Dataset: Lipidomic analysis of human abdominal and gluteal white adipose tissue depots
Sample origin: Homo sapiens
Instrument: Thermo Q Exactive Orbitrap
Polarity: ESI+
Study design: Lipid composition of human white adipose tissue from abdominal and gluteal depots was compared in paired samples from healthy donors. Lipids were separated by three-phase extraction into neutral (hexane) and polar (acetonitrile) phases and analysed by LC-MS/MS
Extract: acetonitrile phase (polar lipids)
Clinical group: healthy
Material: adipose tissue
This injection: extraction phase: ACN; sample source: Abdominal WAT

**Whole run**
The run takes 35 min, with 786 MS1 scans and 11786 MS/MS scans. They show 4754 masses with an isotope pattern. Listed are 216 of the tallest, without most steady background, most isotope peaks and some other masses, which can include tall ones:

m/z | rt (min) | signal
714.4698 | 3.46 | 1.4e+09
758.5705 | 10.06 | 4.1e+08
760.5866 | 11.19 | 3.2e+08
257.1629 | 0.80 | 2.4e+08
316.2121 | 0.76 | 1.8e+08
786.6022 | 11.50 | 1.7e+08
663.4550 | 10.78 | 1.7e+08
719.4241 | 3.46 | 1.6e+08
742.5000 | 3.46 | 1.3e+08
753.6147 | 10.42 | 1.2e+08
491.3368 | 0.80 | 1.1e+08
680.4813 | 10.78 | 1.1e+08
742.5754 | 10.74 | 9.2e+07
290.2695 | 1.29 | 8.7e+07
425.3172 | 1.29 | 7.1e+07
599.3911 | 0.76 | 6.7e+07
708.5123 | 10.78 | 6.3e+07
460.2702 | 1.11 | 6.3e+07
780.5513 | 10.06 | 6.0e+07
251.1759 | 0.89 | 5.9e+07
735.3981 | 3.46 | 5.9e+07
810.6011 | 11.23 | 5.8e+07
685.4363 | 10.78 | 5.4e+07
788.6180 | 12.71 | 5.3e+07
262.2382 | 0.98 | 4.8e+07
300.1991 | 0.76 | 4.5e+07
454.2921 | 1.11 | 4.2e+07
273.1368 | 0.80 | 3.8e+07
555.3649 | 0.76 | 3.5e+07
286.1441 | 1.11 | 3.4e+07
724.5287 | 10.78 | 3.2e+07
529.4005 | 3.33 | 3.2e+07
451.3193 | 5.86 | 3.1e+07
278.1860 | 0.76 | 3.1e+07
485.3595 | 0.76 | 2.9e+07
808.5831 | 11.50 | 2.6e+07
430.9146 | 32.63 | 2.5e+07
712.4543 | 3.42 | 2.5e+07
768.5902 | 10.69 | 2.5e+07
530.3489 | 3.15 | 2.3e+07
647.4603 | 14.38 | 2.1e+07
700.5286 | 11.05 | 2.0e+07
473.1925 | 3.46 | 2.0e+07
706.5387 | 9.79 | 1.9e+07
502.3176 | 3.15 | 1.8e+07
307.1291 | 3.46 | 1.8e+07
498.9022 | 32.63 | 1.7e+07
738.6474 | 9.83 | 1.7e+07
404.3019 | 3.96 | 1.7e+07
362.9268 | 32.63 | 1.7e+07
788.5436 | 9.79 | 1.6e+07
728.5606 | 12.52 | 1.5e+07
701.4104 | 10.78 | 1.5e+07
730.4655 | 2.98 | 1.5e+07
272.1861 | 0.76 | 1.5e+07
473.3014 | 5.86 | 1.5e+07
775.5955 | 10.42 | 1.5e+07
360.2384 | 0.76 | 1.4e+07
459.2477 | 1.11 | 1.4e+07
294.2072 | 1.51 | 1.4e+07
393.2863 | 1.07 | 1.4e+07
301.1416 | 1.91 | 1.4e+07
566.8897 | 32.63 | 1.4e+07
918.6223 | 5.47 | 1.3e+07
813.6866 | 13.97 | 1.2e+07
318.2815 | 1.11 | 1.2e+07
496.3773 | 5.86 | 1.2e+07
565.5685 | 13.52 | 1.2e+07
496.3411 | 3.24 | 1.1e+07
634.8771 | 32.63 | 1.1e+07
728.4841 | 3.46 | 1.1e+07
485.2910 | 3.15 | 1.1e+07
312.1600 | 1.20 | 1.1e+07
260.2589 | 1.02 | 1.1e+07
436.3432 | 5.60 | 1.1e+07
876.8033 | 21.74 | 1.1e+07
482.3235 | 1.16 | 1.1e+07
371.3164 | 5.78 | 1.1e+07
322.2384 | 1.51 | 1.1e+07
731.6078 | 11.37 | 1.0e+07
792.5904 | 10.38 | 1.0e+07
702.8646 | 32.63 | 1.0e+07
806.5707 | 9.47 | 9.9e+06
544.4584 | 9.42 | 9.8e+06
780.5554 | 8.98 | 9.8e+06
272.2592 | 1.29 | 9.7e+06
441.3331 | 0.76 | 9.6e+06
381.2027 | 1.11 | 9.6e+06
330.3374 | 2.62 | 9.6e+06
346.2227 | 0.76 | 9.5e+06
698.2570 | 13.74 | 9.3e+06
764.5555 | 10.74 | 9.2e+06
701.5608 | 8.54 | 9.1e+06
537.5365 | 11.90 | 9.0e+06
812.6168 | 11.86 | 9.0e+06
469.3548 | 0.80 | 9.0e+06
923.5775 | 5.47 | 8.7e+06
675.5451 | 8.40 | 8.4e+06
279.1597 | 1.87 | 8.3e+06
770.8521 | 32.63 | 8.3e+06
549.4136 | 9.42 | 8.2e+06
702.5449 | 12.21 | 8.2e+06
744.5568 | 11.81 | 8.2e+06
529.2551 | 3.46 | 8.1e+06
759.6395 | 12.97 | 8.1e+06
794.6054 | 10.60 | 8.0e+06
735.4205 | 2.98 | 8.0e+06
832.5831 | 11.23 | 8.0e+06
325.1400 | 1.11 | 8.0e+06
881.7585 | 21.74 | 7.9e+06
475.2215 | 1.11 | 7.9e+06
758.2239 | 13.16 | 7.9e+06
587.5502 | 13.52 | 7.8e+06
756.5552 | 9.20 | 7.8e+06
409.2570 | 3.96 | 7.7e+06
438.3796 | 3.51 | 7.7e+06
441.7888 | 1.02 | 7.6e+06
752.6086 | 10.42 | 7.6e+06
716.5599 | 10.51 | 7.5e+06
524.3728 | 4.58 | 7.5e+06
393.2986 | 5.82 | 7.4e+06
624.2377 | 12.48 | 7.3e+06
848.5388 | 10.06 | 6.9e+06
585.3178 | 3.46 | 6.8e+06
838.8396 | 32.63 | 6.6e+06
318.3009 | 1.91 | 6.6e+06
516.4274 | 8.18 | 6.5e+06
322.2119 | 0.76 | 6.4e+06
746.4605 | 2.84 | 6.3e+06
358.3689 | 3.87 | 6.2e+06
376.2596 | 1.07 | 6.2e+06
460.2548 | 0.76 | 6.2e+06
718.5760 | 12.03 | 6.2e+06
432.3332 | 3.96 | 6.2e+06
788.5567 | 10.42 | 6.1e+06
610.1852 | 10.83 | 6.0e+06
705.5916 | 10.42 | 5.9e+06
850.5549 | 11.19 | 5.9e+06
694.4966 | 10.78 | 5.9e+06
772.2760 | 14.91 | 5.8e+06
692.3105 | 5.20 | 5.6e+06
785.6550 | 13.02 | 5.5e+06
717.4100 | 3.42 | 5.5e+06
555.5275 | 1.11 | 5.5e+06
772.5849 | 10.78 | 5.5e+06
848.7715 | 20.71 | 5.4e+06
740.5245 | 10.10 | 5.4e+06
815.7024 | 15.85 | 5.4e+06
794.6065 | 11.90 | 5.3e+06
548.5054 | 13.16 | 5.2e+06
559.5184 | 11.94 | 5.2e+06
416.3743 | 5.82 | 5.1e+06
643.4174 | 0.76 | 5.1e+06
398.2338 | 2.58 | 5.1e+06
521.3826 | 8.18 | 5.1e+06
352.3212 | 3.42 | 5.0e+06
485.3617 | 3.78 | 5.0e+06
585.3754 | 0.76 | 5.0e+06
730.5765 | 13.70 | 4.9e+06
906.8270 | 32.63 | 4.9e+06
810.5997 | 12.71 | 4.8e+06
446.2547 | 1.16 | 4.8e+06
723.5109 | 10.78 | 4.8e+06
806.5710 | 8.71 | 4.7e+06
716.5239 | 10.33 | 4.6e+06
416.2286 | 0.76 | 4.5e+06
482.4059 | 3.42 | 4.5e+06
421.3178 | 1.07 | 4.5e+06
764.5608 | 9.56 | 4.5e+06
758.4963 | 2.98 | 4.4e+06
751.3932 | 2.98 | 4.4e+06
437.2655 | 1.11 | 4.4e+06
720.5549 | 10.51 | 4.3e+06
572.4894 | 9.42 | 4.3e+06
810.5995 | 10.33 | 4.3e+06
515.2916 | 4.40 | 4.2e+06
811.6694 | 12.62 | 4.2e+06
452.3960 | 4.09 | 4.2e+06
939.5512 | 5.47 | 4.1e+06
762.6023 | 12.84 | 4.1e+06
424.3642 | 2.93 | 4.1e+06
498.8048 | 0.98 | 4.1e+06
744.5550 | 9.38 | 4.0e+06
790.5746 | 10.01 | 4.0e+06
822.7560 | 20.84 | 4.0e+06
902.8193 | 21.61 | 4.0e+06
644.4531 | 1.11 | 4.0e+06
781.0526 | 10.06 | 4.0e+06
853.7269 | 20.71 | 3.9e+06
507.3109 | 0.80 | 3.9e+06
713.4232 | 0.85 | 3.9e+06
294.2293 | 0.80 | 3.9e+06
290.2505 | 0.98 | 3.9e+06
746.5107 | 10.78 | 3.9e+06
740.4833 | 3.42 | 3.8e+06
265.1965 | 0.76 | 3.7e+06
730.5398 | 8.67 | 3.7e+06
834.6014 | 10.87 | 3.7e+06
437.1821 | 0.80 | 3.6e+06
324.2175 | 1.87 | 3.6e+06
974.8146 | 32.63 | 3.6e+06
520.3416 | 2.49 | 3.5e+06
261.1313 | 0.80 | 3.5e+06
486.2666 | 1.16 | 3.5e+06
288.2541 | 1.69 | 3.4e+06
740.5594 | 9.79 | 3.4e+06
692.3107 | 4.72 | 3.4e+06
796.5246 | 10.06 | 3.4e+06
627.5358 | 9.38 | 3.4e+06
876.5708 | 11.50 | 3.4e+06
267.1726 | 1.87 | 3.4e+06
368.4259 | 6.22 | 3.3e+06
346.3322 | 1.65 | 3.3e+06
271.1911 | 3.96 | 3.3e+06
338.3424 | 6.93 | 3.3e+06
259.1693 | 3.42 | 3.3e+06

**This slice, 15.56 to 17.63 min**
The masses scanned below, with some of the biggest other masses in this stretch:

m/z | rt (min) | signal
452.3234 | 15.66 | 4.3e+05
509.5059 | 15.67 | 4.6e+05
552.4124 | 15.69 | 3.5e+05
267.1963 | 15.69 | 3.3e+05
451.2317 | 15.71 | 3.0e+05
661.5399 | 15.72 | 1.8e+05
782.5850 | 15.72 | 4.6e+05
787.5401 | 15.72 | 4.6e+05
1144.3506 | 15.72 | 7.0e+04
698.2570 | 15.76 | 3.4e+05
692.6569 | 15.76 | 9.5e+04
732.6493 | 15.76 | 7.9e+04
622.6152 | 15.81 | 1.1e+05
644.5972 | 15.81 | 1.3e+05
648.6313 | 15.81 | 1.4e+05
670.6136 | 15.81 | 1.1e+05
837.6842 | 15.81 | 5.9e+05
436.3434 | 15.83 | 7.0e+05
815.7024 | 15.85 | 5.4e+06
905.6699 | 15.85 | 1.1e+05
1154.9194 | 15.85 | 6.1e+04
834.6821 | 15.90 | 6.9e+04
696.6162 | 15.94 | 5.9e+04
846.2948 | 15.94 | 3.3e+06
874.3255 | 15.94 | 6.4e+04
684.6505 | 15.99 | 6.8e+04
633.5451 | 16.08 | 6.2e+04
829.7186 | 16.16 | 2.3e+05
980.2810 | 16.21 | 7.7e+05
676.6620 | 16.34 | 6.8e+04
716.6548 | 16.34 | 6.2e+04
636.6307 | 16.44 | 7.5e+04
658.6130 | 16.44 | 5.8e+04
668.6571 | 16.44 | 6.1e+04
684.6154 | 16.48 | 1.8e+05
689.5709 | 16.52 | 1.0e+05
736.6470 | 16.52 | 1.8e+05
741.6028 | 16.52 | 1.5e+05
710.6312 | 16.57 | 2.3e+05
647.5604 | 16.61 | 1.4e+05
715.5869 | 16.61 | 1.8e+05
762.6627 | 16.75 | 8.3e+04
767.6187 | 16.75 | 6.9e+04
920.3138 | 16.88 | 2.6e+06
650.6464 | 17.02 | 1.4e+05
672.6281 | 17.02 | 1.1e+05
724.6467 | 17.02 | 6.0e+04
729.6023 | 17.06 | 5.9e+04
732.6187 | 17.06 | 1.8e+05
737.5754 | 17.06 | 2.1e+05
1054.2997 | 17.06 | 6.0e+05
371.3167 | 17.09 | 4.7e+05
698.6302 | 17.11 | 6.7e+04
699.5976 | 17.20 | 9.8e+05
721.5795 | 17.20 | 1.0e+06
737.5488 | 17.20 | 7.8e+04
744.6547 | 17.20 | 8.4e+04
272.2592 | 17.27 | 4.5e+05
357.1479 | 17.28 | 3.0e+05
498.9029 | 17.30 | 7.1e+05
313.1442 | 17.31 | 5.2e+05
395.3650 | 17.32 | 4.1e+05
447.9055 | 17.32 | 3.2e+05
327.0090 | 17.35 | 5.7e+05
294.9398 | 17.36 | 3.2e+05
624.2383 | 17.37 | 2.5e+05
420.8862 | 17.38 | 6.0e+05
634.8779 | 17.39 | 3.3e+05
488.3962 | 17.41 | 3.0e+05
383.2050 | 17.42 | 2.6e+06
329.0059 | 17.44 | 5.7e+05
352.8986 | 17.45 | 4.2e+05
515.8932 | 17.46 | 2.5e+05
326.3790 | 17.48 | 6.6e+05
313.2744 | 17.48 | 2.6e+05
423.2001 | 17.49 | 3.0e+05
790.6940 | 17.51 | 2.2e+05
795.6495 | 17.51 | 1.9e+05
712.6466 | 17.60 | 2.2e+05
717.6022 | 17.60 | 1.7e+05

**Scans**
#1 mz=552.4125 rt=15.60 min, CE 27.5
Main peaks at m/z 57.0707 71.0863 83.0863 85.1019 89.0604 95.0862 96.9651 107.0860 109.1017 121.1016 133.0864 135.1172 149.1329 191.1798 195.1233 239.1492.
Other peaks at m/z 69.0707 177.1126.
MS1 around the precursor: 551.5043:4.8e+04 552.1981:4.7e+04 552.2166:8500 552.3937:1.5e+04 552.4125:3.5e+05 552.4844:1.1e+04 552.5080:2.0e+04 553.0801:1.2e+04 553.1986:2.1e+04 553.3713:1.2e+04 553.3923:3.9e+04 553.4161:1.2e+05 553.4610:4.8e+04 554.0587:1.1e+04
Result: Tentative composition C28H58NO9+.
Peaks: 239.1492 = C10H23O6+; 195.1233 = C8H19O5+; 191.1798 = C14H23+; 177.1126 = C8H17O4+; 149.1329 = C11H17+; 135.1172 = C10H15+; 133.0864 = C6H13O3+; 121.1016 = C9H13+; 109.1017 = C8H13+; 107.0860 = C8H11+; 95.0862 = C7H11+; 89.0604 = C4H9O2+; 85.1019 = C6H13+; 83.0863 = C6H11+; 71.0863 = C5H11+; 69.0707 = C5H9+; 57.0707 = C4H9+

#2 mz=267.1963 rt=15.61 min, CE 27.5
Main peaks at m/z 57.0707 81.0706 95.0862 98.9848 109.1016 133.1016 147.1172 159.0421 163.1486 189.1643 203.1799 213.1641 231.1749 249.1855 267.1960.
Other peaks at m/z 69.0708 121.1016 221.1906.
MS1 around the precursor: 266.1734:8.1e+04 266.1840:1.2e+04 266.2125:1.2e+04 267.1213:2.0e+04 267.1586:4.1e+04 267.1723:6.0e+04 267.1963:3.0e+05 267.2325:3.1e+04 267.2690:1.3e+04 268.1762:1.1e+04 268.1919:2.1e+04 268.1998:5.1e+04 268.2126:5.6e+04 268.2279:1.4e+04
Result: Ion formula C16H27O3+; adduct and structure open.
Peaks: 267.1960 = precursor; 249.1855 = C16H25O2+; 231.1749 = C16H23O+; 221.1906 = C15H25O+; 213.1641 = C16H21+; 203.1799 = C15H23+; 189.1643 = C14H21+; 163.1486 = C12H19+; 147.1172 = C11H15+; 133.1016 = C10H13+; 121.1016 = C9H13+; 109.1016 = C8H13+; 95.0862 = C7H11+; 81.0706 = C6H9+; 69.0708 = C5H9+; 57.0707 = C4H9+

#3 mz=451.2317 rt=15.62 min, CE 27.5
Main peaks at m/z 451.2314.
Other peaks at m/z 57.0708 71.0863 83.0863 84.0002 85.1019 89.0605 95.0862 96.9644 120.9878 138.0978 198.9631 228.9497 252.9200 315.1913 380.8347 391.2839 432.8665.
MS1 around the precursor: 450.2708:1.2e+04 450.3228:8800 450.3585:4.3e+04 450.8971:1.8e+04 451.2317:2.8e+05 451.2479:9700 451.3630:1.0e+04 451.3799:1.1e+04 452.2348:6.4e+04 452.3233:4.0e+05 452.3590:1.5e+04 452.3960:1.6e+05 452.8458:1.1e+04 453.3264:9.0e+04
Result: Ion formula C22H36NaO8+; adduct and structure open. This ion alone may not settle the call.

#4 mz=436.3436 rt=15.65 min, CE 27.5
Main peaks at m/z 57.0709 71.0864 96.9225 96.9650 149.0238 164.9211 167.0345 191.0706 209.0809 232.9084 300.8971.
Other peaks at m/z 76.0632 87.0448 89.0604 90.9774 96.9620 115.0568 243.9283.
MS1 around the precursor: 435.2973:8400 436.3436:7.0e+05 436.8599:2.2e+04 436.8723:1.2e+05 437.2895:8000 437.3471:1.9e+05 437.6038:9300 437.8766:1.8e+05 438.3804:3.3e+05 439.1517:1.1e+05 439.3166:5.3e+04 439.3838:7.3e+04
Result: Tentatively Diisononyl phthalate, CC(C)CCCCCCOC(=O)c1ccccc1C(=O)OCCCCCCC(C)C or a related isomer (C26H42O4, [M+NH4]+). Class: Benzene and substituted derivatives. This scan alone may not settle the call.
Peaks: 209.0809 = C11H13O4+; 191.0706 = C11H11O3+; 167.0345 = C8H7O4+; 149.0238 = C8H5O3+; 87.0448 = C4H7O2+; 71.0864 = C5H11+; 57.0709 = C4H9+
Candidates for C26H42O4 [M+NH4]+, with the chance of each: Diisononyl phthalate, CC(C)CCCCCCOC(=O)c1ccccc1C(=O)OCCCCCCC(C)C, p=0.27; Dinonyl phthalate, CCCCCCCCCOC(=O)c1ccccc1C(=O)OCCCCCCCCC, p=0.05; Octyl decyl phthalate, CCCCCCCCCCOC(=O)c1ccccc1C(=O)OCCCCCCCC, p=0.03; not listed, p=0.65

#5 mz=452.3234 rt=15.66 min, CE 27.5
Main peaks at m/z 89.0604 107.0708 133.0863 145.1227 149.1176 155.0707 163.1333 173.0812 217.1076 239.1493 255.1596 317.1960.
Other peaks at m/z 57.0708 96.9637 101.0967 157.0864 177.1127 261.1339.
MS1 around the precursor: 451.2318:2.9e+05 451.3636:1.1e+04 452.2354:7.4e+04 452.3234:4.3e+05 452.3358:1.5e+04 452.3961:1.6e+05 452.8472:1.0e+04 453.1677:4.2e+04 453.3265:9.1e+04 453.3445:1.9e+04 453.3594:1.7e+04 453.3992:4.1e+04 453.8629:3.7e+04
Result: Likely Bis[2-(2-butoxyethoxy)ethyl] hexandioate, CCCCOCCOCCOC(=O)CCCCC(=O)OCCOCCOCCCC (C22H42O8, [M+NH4]+).
Peaks: 239.1493 = C10H23O6+; 217.1076 = C10H17O5+; 177.1127 = C8H17O4+; 173.0812 = C8H13O4+; 163.1333 = C8H19O3+ (piece *OCCOCCOCCCC); 157.0864 = C8H13O3+; 155.0707 = C8H11O3+; 149.1176 = C7H17O3+; 145.1227 = C8H17O2+ (piece *CCOCCOCCCC); 133.0863 = C6H13O3+; 107.0708 = C4H11O3+; 101.0967 = C6H13O+ (piece *CCOCCCC); 89.0604 = C4H9O2+; 57.0708 = C4H9+ (piece *CCCC)
Candidates for C22H42O8 [M+NH4]+, with the chance of each: Bis[2-(2-butoxyethoxy)ethyl] hexandioate, CCCCOCCOCCOC(=O)CCCCC(=O)OCCOCCOCCCC, p=0.72; not listed, p=0.28

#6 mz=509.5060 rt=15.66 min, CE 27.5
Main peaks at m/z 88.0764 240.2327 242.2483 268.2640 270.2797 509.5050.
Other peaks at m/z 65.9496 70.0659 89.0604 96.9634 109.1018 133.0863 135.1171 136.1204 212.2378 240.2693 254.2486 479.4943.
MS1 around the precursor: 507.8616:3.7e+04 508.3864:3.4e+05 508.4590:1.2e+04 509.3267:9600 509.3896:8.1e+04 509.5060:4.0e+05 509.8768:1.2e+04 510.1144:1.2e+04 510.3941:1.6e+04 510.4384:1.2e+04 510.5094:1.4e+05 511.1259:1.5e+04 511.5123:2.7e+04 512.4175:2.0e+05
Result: Tentative composition C32H65N2O2+. The call may need more than this one scan.
Peaks: 509.5050 = precursor; 270.2797 = C17H36NO+; 268.2640 = C17H34NO+; 242.2483 = C15H32NO+; 240.2327 = C15H30NO+; 135.1171 = C10H15+; 88.0764 = C4H10NO+
Candidates for C32H64N2O2 [M+H]+, with the chance of each: N-[2-(tetradecanoylamino)ethyl]hexadecanamide, CCCCCCCCCCCCCCCC(=O)NCCNC(=O)CCCCCCCCCCCCC, p=0.27; not listed, p=0.73

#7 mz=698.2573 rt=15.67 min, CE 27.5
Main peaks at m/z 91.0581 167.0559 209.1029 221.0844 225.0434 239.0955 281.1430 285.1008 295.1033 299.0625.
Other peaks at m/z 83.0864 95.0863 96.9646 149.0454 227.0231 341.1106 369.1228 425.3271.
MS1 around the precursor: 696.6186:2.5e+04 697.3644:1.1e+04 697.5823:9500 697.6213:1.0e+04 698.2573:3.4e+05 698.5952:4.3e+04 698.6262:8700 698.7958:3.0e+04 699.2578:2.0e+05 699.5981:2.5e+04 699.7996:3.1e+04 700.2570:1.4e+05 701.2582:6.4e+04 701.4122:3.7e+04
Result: Likely siloxane background ion.

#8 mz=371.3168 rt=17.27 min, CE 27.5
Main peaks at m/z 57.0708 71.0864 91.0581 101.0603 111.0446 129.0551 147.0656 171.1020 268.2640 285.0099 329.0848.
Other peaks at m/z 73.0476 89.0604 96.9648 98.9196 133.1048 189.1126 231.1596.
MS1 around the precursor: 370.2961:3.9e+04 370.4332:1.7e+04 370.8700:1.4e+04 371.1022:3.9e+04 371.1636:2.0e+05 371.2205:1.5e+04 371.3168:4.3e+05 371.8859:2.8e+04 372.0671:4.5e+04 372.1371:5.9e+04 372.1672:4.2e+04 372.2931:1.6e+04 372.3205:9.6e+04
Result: Tentatively Di(2-ethylhexyl) adipate, CCCCC(CC)COC(=O)CCCCC(=O)OCC(CC)CCCC (C22H42O4, [M+H]+). Class: Fatty Acyls.
Peaks: 231.1596 = C12H23O4+; 189.1126 = C9H17O4+; 171.1020 = C9H15O3+; 147.0656 = C6H11O4+; 129.0551 = C6H9O3+; 111.0446 = C6H7O2+; 101.0603 = C5H9O2+; 71.0864 = C5H11+; 57.0708 = C4H9+
Candidates for C22H42O4 [M+H]+, with the chance of each: Di(2-ethylhexyl) adipate, CCCCC(CC)COC(=O)CCCCC(=O)OCC(CC)CCCC, p=0.68; Dioctyl adipate, CCCCCCCCOC(=O)CCCCC(=O)OCCCCCCCC, p=0.08; not listed, p=0.24

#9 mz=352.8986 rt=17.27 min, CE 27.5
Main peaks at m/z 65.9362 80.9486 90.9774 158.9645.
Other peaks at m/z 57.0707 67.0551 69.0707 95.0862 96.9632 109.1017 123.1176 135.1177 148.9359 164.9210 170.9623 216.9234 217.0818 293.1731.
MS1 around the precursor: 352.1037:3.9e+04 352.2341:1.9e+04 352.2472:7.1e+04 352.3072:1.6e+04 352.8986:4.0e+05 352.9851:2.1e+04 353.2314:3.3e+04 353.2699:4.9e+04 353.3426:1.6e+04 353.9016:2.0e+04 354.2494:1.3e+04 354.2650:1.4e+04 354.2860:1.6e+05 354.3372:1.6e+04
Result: Likely inorganic or metal-containing ion.

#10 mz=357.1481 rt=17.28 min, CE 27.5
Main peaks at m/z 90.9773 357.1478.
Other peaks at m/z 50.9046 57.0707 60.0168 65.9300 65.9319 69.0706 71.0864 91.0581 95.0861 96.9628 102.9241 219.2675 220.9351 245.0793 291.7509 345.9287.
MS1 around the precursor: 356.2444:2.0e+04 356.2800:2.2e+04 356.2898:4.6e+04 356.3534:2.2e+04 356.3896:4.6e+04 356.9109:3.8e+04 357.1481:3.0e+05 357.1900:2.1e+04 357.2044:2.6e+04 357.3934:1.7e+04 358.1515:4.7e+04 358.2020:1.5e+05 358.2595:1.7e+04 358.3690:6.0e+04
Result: Ion formula C24H21O3+; adduct and structure open. May be an in-source fragment.

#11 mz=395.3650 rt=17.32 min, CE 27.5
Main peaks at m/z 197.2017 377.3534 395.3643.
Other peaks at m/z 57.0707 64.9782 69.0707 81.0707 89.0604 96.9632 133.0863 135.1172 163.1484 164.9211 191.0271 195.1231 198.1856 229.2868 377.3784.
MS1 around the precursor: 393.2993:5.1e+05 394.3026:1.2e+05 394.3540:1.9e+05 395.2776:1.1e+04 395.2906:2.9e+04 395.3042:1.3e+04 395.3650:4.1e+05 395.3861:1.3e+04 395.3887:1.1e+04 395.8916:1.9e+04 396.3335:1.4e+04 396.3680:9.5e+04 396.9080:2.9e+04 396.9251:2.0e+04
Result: Tentative composition C24H47N2O2+.
Peaks: 395.3643 = precursor; 377.3534 = C24H45N2O+; 197.2017 = C12H25N2+; 135.1172 = C10H15+
Candidates for C24H46N2O2 [M+H]+, with the chance of each: 1,14-diazacyclohexacosane-2,15-dione, O=C1CCCCCCCCCCCNC(=O)CCCCCCCCCCCN1, p=0.35; not listed, p=0.65

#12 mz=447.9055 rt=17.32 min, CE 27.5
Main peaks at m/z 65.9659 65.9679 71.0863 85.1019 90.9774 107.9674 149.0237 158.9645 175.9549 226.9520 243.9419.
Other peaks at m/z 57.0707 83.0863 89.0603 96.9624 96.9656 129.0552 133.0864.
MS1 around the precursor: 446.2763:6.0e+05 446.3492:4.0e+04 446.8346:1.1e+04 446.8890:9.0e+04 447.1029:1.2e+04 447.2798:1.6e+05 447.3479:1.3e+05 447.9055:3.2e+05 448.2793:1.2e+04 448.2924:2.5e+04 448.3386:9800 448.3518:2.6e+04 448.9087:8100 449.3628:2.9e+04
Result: Likely inorganic or metal-containing ion.

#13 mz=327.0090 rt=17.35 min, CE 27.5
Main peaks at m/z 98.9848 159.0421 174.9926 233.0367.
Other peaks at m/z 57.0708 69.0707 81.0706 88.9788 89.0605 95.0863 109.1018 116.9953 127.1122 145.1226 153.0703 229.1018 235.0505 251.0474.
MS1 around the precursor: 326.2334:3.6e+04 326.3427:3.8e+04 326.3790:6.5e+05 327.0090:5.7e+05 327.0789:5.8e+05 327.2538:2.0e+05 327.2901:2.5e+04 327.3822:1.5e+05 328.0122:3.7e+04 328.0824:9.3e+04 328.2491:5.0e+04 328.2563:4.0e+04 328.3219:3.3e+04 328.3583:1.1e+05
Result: Tentative composition C9H19Cl3O4P+. The spectrum may be mixed.

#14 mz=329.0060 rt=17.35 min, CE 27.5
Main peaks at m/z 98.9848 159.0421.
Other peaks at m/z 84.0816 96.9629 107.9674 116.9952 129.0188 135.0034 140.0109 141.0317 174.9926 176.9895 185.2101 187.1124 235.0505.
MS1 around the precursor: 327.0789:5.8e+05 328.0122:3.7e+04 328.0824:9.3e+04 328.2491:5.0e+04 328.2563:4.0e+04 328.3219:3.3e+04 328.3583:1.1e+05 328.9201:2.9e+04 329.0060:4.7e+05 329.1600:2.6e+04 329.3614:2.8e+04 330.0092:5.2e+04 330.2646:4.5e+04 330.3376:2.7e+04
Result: Tentative composition C9H19Cl3O4P+. The selected precursor is its M+2 isotope peak.

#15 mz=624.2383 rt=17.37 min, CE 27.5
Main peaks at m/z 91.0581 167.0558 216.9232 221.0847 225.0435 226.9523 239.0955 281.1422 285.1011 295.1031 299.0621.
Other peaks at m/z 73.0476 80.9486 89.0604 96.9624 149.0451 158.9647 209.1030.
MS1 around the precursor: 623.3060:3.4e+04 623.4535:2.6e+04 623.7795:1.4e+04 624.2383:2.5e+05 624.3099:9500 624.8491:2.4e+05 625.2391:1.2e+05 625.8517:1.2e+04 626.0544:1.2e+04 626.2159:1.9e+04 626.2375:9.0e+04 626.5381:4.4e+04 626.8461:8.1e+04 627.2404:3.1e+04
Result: Likely siloxane background ion.

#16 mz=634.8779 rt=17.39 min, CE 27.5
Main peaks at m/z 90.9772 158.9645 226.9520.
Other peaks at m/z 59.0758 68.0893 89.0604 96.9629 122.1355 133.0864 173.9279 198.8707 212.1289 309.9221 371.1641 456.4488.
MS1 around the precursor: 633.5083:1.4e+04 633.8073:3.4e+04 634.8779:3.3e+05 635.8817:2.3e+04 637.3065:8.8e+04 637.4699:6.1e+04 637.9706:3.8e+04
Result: Likely salt cluster ion.

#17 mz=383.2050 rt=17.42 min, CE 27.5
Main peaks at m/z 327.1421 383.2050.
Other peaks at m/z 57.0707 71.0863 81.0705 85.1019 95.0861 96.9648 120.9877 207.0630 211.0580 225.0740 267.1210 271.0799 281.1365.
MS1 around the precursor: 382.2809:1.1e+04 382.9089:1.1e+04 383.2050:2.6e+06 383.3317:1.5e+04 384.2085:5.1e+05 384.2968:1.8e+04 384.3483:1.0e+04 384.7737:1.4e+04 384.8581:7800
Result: Likely Tributyl citrate, CCCCOC(=O)CC(O)(CC(=O)OCCCC)C(=O)OCCCC (C18H32O7, [M+Na]+). Class: Carboxylic acids and derivatives.
Peaks: 383.2050 = precursor; 327.1421 = C14H24NaO7+; 281.1365 = C13H22NaO5+; 271.0799 = C10H16NaO7+; 267.1210 = C12H20NaO5+; 207.0630 = C9H12NaO4+; 95.0861 = C7H11+; 71.0863 = C5H11+; 57.0707 = C4H9+ (piece *CCCC)
Candidates for C18H32O7 [M+Na]+, with the chance of each: Tributyl citrate, CCCCOC(=O)CC(O)(CC(=O)OCCCC)C(=O)OCCCC, p=0.89; tris(2-methylpropyl) 2-hydroxypropane-1,2,3-tricarboxylate, CC(C)COC(=O)CC(O)(CC(=O)OCC(C)C)C(=O)OCC(C)C, p=0.06; not listed, p=0.05

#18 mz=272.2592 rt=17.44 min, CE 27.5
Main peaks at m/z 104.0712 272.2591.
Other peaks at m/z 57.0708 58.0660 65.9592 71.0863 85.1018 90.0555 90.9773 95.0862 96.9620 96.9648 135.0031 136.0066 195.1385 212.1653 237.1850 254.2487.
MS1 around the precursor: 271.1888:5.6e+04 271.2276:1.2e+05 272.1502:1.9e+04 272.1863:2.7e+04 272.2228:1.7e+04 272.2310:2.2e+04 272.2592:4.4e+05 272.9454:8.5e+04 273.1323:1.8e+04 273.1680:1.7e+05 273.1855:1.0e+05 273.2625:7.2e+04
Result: Likely 2-(Dodecyldimethylammonio)acetate, CCCCCCCCCCCC[N+](C)(C)CC(=O)[O-] or a close isomer (C16H33NO2, [M+H]+).
Peaks: 272.2591 = precursor; 254.2487 = C16H32NO+; 104.0712 = C4H10NO2+; 95.0862 = C7H11+; 90.0555 = C3H8NO2+; 85.1018 = C6H13+; 71.0863 = C5H11+; 58.0660 = C3H8N+; 57.0708 = C4H9+

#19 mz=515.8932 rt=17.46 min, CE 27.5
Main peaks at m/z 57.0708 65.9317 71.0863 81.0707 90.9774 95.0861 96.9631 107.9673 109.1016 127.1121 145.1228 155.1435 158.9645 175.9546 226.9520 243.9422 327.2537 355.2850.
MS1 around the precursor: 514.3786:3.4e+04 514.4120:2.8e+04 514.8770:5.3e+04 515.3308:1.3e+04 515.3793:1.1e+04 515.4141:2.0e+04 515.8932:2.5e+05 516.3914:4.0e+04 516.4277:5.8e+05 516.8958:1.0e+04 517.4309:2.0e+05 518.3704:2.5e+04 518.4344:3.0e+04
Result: Likely salt cluster ion: C6H6NO15Na8+.

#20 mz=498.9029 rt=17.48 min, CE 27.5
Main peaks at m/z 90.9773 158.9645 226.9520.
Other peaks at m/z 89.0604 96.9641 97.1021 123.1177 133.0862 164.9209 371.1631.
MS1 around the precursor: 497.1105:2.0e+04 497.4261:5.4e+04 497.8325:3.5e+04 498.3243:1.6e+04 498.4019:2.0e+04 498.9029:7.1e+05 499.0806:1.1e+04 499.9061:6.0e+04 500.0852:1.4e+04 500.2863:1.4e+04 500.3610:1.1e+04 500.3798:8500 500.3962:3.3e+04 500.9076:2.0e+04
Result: Likely salt cluster ion.

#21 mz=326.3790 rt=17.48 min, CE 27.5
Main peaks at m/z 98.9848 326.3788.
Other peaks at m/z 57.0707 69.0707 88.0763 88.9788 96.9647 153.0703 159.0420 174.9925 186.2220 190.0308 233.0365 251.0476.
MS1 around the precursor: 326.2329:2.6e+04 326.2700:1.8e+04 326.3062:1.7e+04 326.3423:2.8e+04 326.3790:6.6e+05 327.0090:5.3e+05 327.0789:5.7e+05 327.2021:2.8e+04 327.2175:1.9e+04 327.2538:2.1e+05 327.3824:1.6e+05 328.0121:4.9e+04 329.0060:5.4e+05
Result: Tentative composition C22H48N+.

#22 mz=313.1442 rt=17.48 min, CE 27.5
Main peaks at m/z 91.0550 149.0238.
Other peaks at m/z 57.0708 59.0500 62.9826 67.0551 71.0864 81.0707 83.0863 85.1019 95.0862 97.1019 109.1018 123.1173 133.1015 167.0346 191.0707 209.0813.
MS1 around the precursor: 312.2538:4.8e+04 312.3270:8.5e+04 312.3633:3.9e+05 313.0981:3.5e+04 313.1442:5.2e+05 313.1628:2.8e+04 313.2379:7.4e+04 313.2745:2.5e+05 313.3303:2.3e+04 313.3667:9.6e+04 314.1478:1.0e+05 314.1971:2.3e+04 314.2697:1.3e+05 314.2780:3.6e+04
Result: Likely Benzyl butyl phthalate, CCCCOC(=O)c1ccccc1C(=O)OCc1ccccc1 or a close isomer (C19H20O4, [M+H]+). Class: Benzene and substituted derivatives. The spectrum may be mixed.
Peaks: 209.0813 = C11H13O4+; 191.0707 = C11H11O3+; 149.0238 = C8H5O3+; 95.0862 = C7H11+; 91.0550 = C7H7+; 85.1019 = C6H13+; 81.0707 = C6H9+; 71.0864 = C5H11+; 59.0500 = C3H7O+; 57.0708 = C4H9+

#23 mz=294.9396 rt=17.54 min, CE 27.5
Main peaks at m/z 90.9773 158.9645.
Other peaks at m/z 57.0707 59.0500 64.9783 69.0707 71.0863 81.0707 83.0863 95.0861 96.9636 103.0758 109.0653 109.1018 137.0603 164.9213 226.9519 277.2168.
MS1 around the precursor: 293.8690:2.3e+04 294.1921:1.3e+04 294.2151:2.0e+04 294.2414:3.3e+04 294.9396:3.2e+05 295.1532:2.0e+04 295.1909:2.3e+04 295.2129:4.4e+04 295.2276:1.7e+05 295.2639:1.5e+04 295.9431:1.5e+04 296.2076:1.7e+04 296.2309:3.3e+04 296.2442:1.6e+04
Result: Likely salt cluster ion.

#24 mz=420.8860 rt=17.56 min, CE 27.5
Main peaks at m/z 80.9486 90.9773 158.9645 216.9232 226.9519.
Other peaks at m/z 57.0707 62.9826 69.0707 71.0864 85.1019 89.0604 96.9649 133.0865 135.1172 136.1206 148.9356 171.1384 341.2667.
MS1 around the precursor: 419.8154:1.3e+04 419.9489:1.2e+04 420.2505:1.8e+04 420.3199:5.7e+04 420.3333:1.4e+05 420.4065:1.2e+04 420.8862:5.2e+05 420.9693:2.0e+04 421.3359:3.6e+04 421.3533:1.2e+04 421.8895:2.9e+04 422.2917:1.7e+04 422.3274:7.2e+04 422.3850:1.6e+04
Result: Likely inorganic or metal-containing ion.

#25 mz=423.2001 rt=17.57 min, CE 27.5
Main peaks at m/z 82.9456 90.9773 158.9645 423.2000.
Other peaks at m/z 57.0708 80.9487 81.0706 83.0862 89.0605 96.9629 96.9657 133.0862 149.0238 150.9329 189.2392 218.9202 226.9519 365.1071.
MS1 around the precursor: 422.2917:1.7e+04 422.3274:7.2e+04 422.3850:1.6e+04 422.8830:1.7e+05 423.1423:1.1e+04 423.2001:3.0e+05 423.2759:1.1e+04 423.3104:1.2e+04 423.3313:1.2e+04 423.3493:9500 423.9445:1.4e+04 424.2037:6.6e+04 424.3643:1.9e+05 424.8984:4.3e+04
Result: Ion formula C20H32NaO8+; adduct and structure open. This ion alone may not settle the call.

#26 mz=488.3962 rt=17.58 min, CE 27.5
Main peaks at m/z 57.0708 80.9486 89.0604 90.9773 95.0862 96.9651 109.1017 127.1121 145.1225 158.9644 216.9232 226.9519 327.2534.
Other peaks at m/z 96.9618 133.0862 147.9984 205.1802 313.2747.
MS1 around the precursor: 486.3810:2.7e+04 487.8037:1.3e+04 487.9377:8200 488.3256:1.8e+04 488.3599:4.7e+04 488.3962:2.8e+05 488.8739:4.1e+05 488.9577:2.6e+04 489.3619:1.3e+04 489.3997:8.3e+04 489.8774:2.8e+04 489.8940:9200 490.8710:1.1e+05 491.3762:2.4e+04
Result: Tentative composition C27H54NO6+. The spectrum may be mixed.

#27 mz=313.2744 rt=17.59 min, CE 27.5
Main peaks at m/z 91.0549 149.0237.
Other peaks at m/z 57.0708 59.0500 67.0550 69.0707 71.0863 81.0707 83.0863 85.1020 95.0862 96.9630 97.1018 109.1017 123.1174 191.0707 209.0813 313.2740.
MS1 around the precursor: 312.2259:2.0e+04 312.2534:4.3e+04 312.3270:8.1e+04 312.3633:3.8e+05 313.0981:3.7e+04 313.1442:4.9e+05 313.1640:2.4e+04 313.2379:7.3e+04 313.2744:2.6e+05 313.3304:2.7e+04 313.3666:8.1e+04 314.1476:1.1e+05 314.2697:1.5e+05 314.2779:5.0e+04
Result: A weak lead: MG 16:0, C19H38O4, [M+H-H2O]+. The spectrum may be mixed.
Peaks: 313.2740 = precursor; 95.0862 = C7H11+; 91.0549 = C7H7+; 85.1020 = C6H13+; 83.0863 = C6H11+; 81.0707 = C6H9+; 71.0863 = C5H11+; 59.0500 = C3H7O+; 57.0708 = C4H9+

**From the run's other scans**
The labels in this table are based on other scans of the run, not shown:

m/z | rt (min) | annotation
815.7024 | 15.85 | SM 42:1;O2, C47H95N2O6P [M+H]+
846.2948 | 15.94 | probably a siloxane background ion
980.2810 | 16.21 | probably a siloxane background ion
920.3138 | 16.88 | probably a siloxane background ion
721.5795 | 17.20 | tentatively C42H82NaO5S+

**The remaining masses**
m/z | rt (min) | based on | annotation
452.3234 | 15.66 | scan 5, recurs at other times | likely Bis[2-(2-butoxyethoxy)ethyl] hexandioate, C22H42O8 [M+NH4]+, usually a lab contaminant (perhaps background, or a peak's tail)
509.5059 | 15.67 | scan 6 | tentatively C32H65N2O2+
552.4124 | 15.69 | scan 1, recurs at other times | tentatively C28H58NO9+ (perhaps background, or a peak's tail)
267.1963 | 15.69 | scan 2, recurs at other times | C16H27O3+ (perhaps background, or a peak's tail)
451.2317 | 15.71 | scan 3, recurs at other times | probably C22H36NaO8+ (perhaps background, or a peak's tail)
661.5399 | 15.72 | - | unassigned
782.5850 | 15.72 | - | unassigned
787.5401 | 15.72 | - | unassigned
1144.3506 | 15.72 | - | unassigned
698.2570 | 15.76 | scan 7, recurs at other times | probably a siloxane background ion (perhaps background, or a peak's tail)
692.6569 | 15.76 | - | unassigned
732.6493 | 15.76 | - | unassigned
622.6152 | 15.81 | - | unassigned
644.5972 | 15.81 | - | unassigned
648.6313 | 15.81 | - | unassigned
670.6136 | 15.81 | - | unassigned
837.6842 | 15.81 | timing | probably [M+Na]+ of the molecule that gives 815.7024 (SM 42:1;O2)
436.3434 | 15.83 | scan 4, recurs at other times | tentatively Diisononyl phthalate or an isomer, C26H42O4 [M+NH4]+, usually a lab contaminant (perhaps background, or a peak's tail)
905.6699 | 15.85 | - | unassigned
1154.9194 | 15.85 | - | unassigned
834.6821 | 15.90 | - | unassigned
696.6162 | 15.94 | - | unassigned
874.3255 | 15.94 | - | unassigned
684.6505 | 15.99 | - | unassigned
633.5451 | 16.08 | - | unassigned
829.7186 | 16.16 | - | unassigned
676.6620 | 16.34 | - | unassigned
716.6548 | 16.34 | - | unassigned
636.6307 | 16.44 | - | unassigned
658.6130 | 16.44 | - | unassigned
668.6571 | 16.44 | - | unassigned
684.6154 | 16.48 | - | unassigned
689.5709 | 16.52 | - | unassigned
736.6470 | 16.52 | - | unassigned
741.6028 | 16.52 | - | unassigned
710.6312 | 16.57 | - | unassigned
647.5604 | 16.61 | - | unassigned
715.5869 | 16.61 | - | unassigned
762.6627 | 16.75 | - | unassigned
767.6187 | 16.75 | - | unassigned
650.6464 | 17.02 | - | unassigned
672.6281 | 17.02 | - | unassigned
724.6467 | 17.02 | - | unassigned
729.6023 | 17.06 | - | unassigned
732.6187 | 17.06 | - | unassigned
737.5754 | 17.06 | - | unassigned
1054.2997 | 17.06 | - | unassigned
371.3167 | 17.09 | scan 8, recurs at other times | tentatively Di(2-ethylhexyl) adipate, C22H42O4 [M+H]+, usually a lab contaminant (perhaps background, or a peak's tail)
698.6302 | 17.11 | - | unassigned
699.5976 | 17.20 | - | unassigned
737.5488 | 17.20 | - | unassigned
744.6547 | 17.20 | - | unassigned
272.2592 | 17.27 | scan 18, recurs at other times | likely 2-(Dodecyldimethylammonio)acetate or an isomer, C16H33NO2 [M+H]+, usually a lab contaminant (perhaps background, or a peak's tail)
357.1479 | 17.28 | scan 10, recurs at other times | probably C24H21O3+ (perhaps background, or a peak's tail)
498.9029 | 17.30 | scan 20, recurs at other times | probably a salt cluster ion (perhaps background, or a peak's tail)
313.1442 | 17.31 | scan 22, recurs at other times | likely Benzyl butyl phthalate or an isomer, C19H20O4 [M+H]+ (the spectrum may be mixed), usually a lab contaminant (perhaps background, or a peak's tail)
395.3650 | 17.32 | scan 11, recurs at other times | tentatively C24H47N2O2+ (perhaps background, or a peak's tail)
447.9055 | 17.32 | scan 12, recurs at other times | probably an inorganic or metal-containing ion (perhaps background, or a peak's tail)
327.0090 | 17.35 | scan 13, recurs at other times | tentatively C9H19Cl3O4P+ (the spectrum may be mixed) (perhaps background, or a peak's tail)
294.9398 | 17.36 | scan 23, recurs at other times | probably a salt cluster ion (perhaps background, or a peak's tail)
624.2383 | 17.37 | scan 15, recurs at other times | probably a siloxane background ion (perhaps background, or a peak's tail)
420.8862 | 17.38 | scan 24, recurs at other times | probably an inorganic or metal-containing ion (perhaps background, or a peak's tail)
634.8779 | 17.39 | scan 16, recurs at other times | probably a salt cluster ion (perhaps background, or a peak's tail)
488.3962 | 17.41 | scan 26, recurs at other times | tentatively C27H54NO6+ (the spectrum may be mixed) (perhaps background, or a peak's tail)
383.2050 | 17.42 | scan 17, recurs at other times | likely Tributyl citrate, C18H32O7 [M+Na]+, usually a lab contaminant (perhaps background, or a peak's tail)
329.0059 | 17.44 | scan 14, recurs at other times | perhaps an isotope peak of C9H19Cl3O4P+ (perhaps background, or a peak's tail)
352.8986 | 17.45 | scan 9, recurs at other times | probably an inorganic or metal-containing ion (perhaps background, or a peak's tail)
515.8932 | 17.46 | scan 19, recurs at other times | probably a salt cluster ion (perhaps background, or a peak's tail)
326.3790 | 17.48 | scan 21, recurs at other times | tentatively C22H48N+ (perhaps background, or a peak's tail)
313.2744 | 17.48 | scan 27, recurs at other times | tentatively MG 16:0, C19H38O4 [M+H-H2O]+ (the spectrum may be mixed) (perhaps background, or a peak's tail)
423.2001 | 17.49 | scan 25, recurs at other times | probably C20H32NaO8+ (perhaps background, or a peak's tail)
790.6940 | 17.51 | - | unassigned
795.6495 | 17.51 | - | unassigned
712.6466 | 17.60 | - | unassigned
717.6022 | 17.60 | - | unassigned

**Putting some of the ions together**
- At 15.85 min, 2 masses probably come from one molecule, SM 42:1;O2 (C47H95N2O6P): 815.7024 [M+H]+ and 837.6842 [M+Na]+.